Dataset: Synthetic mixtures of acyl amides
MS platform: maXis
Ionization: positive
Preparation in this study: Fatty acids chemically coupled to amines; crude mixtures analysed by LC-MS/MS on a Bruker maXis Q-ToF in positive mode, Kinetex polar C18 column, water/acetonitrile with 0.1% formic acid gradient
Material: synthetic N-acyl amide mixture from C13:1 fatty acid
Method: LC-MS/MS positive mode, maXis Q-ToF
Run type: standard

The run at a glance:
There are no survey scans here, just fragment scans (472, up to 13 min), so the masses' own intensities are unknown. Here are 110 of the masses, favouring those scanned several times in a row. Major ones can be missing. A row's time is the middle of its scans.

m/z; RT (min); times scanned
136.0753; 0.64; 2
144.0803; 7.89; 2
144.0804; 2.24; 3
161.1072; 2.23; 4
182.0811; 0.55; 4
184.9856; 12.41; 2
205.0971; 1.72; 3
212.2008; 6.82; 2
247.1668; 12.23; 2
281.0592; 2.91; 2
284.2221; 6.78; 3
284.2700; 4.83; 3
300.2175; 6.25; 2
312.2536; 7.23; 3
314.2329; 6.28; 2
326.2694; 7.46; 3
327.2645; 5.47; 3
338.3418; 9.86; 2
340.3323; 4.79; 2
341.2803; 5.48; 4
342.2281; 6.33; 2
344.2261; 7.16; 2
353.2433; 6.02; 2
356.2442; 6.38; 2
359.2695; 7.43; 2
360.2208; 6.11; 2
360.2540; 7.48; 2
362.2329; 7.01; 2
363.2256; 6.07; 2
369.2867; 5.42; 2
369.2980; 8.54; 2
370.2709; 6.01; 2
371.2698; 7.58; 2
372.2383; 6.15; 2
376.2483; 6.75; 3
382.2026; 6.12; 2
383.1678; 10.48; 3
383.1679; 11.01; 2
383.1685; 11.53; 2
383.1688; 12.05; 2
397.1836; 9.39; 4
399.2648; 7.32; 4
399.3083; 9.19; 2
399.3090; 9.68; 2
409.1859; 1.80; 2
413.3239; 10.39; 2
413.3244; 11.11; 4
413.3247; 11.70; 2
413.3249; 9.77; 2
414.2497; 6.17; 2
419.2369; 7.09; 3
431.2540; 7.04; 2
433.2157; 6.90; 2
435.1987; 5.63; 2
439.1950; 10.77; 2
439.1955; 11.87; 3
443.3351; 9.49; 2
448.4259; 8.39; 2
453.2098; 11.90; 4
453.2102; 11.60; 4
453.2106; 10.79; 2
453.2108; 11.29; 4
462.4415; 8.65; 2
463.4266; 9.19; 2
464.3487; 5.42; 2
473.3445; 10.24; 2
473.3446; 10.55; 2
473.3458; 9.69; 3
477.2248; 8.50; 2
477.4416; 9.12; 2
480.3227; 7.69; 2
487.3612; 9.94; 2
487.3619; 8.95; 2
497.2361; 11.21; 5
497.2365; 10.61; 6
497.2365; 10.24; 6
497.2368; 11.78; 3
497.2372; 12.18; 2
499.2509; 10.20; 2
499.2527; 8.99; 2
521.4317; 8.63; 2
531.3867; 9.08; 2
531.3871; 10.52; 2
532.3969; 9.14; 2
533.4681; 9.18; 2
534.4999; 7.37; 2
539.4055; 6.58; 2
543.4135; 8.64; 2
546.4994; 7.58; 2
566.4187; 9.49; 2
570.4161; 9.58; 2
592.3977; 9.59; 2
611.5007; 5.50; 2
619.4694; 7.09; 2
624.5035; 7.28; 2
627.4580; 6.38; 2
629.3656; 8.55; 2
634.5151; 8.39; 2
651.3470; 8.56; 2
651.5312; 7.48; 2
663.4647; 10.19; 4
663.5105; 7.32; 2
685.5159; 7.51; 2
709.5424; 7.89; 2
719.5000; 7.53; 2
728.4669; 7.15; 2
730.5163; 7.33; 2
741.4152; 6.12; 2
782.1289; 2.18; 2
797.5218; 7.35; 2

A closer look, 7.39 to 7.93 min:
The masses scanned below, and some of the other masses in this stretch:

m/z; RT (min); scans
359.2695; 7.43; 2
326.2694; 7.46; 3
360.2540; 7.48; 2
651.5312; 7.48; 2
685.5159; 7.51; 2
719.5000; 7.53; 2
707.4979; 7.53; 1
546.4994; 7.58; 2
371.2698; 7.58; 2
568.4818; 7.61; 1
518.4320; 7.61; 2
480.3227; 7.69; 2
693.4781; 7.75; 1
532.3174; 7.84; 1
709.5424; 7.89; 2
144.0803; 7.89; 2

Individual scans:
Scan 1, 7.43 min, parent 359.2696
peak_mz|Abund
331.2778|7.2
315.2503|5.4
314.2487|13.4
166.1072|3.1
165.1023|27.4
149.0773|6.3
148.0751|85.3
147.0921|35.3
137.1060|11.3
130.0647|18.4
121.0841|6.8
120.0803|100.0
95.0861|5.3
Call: Composition C22H35N2O2+; not identified further. (p = 0.96).
Assigned peaks:
  95.0861 C7H11+
  120.0803 C8H10N+
  130.0647 C9H8N+
  137.1060 C8H13N2+
  147.0921 C9H11N2+
  148.0751 C9H10NO+
  165.1023 C9H13N2O+

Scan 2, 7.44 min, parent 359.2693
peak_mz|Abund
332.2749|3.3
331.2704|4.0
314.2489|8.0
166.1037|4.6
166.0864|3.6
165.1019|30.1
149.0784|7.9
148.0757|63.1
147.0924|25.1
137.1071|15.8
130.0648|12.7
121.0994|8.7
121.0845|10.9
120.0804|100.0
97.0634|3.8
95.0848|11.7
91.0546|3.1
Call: Composition C22H35N2O2+; not identified further. (p = 0.96).
Assigned peaks:
  95.0848 C7H11+
  120.0804 C8H10N+
  130.0648 C9H8N+
  137.1071 C8H13N2+
  148.0757 C9H10NO+
  165.1019 C9H13N2O+

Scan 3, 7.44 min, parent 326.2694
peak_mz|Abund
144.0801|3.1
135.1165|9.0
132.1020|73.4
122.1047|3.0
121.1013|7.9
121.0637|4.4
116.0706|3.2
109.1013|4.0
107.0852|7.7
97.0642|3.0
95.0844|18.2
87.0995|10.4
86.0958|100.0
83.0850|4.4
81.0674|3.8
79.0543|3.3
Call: Composition C19H36NO3+; not identified further. Possibly formed in the source. (p = 0.99).
Assigned peaks:
  83.0850 C6H11+
  86.0958 C5H12N+
  95.0844 C7H11+
  107.0852 C8H11+
  121.0637 C8H9O+
  121.1013 C9H13+
  132.1020 C6H14NO2+
  135.1165 C10H15+

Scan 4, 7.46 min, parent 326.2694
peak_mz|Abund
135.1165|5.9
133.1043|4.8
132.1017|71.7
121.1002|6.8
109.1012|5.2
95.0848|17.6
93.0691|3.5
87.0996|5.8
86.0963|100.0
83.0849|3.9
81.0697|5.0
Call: Composition C19H36NO3+; not identified further. Possibly formed in the source. (p = 0.99).
Assigned peaks:
  81.0697 C6H9+
  86.0963 C5H12N+
  95.0848 C7H11+
  109.1012 C8H13+
  121.1002 C9H13+
  132.1017 C6H14NO2+
  135.1165 C10H15+

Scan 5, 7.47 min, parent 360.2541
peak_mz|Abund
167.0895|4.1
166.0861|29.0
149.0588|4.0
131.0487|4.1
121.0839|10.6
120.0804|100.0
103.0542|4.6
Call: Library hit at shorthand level: FA 13:1 amide of phenylalanine | C22H33NO3 | [M+H]+.
Assigned peaks:
  103.0542 C8H7+
  120.0804 C8H10N+
  131.0487 C9H7O+
  149.0588 C9H9O2+
  166.0861 C9H12NO2+

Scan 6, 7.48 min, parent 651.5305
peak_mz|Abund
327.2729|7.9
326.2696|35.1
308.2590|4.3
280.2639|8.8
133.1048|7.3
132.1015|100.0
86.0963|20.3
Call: Composition C38H71N2O6+; not identified further. (p = 0.98).
Assigned peaks:
  86.0963 C5H12N+
  132.1015 C6H14NO2+
  280.2639 C18H34NO+
  308.2590 C19H34NO2+
  326.2696 C19H36NO3+

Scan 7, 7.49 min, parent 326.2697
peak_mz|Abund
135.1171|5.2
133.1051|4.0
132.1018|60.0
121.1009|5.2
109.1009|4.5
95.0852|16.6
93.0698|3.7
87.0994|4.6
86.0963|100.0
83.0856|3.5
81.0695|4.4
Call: Composition C19H36NO3+; not identified further. Possibly formed in the source. (p = 0.99).
Assigned peaks:
  81.0695 C6H9+
  86.0963 C5H12N+
  95.0852 C7H11+
  109.1009 C8H13+
  121.1009 C9H13+
  132.1018 C6H14NO2+
  135.1171 C10H15+

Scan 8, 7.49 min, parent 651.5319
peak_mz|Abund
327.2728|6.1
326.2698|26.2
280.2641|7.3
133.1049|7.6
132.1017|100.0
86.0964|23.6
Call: Composition C38H71N2O6+; not identified further. (p = 0.98).
Assigned peaks:
  86.0964 C5H12N+
  132.1017 C6H14NO2+
  326.2698 C22H34N2+•

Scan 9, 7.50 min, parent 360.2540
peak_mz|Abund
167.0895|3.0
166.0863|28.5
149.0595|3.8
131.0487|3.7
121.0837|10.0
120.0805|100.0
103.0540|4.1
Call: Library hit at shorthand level: FA 13:1 amide of phenylalanine | C22H33NO3 | [M+H]+.
Assigned peaks:
  103.0540 C8H7+
  120.0805 C8H10N+
  131.0487 C9H7O+
  149.0595 C9H9O2+
  166.0863 C9H12NO2+

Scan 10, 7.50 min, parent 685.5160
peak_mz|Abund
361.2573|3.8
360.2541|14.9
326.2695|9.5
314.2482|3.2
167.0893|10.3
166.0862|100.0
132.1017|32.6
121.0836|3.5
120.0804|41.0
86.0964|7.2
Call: Fragments with one fitting formula: 166.0862 C9H12NO2+, 132.1017 C6H14NO2+, 120.0804 C8H10N+, 86.0964 C5H12N+. Commonly read as 120.0804 (phenylalanine immonium), though other structures fit. No confident formula. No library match.

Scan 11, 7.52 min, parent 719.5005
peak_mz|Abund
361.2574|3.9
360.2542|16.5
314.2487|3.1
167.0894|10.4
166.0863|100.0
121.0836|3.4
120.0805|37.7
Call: Appears at about the same time as scan 5, and the two masses fit one molecule, C22H33NO3, as [M+H]+ there and [2M+H]+ here. The ion is then C44H67N2O6+.
Assigned peaks:
  120.0805 C8H10N+
  166.0863 C9H12NO2+
  360.2542 C25H32N2+•

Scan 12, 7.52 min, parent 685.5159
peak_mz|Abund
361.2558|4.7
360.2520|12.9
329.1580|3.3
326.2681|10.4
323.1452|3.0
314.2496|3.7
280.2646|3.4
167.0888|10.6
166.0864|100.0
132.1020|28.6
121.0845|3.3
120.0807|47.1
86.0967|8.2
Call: Fragments with one fitting formula: 166.0864 C9H12NO2+, 132.1020 C6H14NO2+, 120.0807 C8H10N+, 86.0967 C5H12N+. Commonly read as 120.0807 (phenylalanine immonium), though other structures fit. No confident formula. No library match.

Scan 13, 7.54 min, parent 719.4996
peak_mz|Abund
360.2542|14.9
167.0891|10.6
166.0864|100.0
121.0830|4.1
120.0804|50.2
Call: Elutes with scan 5, and together they fit one molecule, C22H33NO3, as [M+H]+ there and [2M+H]+ here. The ion is then C44H67N2O6+.
Assigned peaks:
  120.0804 C8H10N+
  166.0864 C9H12NO2+
  360.2542 C25H32N2+•

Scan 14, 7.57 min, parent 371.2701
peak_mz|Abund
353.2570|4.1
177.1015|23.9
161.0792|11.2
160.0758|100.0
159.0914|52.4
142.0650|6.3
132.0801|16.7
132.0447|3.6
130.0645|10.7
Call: C23H35N2O2+; most likely C23H34N2O2 as [M+H]+. No structure assigned. (p = 0.95).
Assigned peaks:
  130.0645 C9H8N+
  132.0801 C9H10N+
  142.0650 C10H8N+
  159.0914 C10H11N2+
  160.0758 C10H10NO+
  177.1015 C10H13N2O+
  353.2570 C23H33N2O+

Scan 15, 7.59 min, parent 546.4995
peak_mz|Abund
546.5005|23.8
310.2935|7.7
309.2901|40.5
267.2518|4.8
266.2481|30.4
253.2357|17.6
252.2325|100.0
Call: Tentative formulas, best first: C34H64N3O2+ 0.44. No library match.

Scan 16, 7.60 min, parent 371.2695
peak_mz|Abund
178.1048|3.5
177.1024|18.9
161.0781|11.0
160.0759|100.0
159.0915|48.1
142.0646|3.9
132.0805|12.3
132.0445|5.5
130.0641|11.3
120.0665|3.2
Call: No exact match. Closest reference: C9:0 Serotonin, CCCCCCCCC(=O)NCCc1c[nH]c2ccc(O)cc12 ([M+H]+ 317.2224), shifted by +54.0470 (+C4H6). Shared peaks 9, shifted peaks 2. Ion C23H35N2O2+, neutral C23H34N2O2.
Assigned peaks:
  130.0641 C9H8N+
  132.0445 C8H6NO+
  132.0805 C9H10N+
  142.0646 C10H8N+
  159.0915 C10H11N2+
  160.0759 C10H10NO+
  177.1024 C10H13N2O+

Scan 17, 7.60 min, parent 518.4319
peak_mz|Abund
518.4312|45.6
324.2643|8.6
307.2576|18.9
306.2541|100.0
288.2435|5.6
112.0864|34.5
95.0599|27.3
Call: Tentative formulas, best first: C31H56N3O3+ 0.62. If right, neutral C31H55N3O3, [M+H]+. Assuming C31H56N3O3+: fragment formulas: 324.2643 C18H34N3O2+, 306.2541 C18H32N3O+, 288.2435 C18H30N3+, 112.0864 C5H10N3+, 95.0599 C5H7N2+. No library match.

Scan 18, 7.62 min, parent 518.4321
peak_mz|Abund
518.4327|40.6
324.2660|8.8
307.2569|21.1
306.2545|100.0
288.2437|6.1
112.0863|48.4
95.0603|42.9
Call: Fragments with one fitting formula: 112.0863 C5H10N3+, 95.0603 C5H7N2+. Tentative formulas, best first: C31H56N3O3+ 0.37. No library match.

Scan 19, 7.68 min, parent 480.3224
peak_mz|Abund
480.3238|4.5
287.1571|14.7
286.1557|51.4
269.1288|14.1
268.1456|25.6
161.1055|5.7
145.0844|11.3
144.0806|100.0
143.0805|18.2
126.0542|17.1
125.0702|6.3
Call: Best ion formula, uncertain: C29H42N3O3+. This ion alone may not settle the call. (p = 0.50).
Assigned peaks:
  125.0702 C6H9N2O+
  126.0542 C6H8NO2+
  143.0805 C6H11N2O2+
  144.0806 C10H10N+
  268.1456 C18H20O2+•
  269.1288 C16H17N2O2+
  286.1557 C18H22O3+•
  480.3238 C29H42N3O3+ precursor

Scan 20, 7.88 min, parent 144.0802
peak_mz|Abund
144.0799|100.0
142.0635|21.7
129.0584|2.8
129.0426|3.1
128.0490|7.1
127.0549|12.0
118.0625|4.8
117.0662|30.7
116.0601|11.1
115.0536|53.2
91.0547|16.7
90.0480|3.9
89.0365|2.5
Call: Best ion formula, uncertain: C10H10N+. Possibly formed in the source. (p = 0.76).
Assigned peaks:
  91.0547 C7H7+
  115.0536 C9H7+
  128.0490 C9H6N+
  144.0799 C10H10N+ precursor

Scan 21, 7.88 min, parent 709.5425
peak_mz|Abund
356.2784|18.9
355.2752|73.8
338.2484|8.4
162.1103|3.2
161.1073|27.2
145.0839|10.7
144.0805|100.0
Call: The ion at 355.2752 would be the monomer if this is a proton-bound dimer. Fragments with one fitting formula: 161.1073 C10H13N2+, 144.0805 C10H10N+. No confident formula. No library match.

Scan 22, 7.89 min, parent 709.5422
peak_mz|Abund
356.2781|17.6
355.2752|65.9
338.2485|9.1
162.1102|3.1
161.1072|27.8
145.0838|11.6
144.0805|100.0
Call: The ion at 355.2752 would be the monomer if this is a proton-bound dimer. Fragments with one fitting formula: 161.1072 C10H13N2+, 144.0805 C10H10N+. No confident formula. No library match.

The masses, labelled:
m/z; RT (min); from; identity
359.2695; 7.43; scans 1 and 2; C22H35N2O2+
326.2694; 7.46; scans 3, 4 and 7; C19H36NO3+
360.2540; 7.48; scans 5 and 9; putatively FA 13:1 amide of phenylalanine, C22H33NO3 [M+H]+
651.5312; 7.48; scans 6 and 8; C38H71N2O6+
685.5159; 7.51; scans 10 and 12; unlabelled
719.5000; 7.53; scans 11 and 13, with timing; probably [2M+H]+ of the molecule that gives 360.2540 (putatively FA 13:1 amide of phenylalanine)
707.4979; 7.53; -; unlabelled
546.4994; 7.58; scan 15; unlabelled
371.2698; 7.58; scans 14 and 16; probably C23H34N2O2 [M+H]+
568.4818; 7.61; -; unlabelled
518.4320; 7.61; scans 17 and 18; unlabelled
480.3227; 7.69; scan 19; tentatively C29H42N3O3+
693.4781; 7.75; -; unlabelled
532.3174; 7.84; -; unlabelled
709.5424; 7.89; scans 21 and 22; unlabelled
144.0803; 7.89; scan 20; tentatively C10H10N+

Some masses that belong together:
- At 7.48 min, 2 masses probably come from one molecule, putatively FA 13:1 amide of phenylalanine (C22H33NO3): 360.2540 [M+H]+ and 719.5000 [2M+H]+.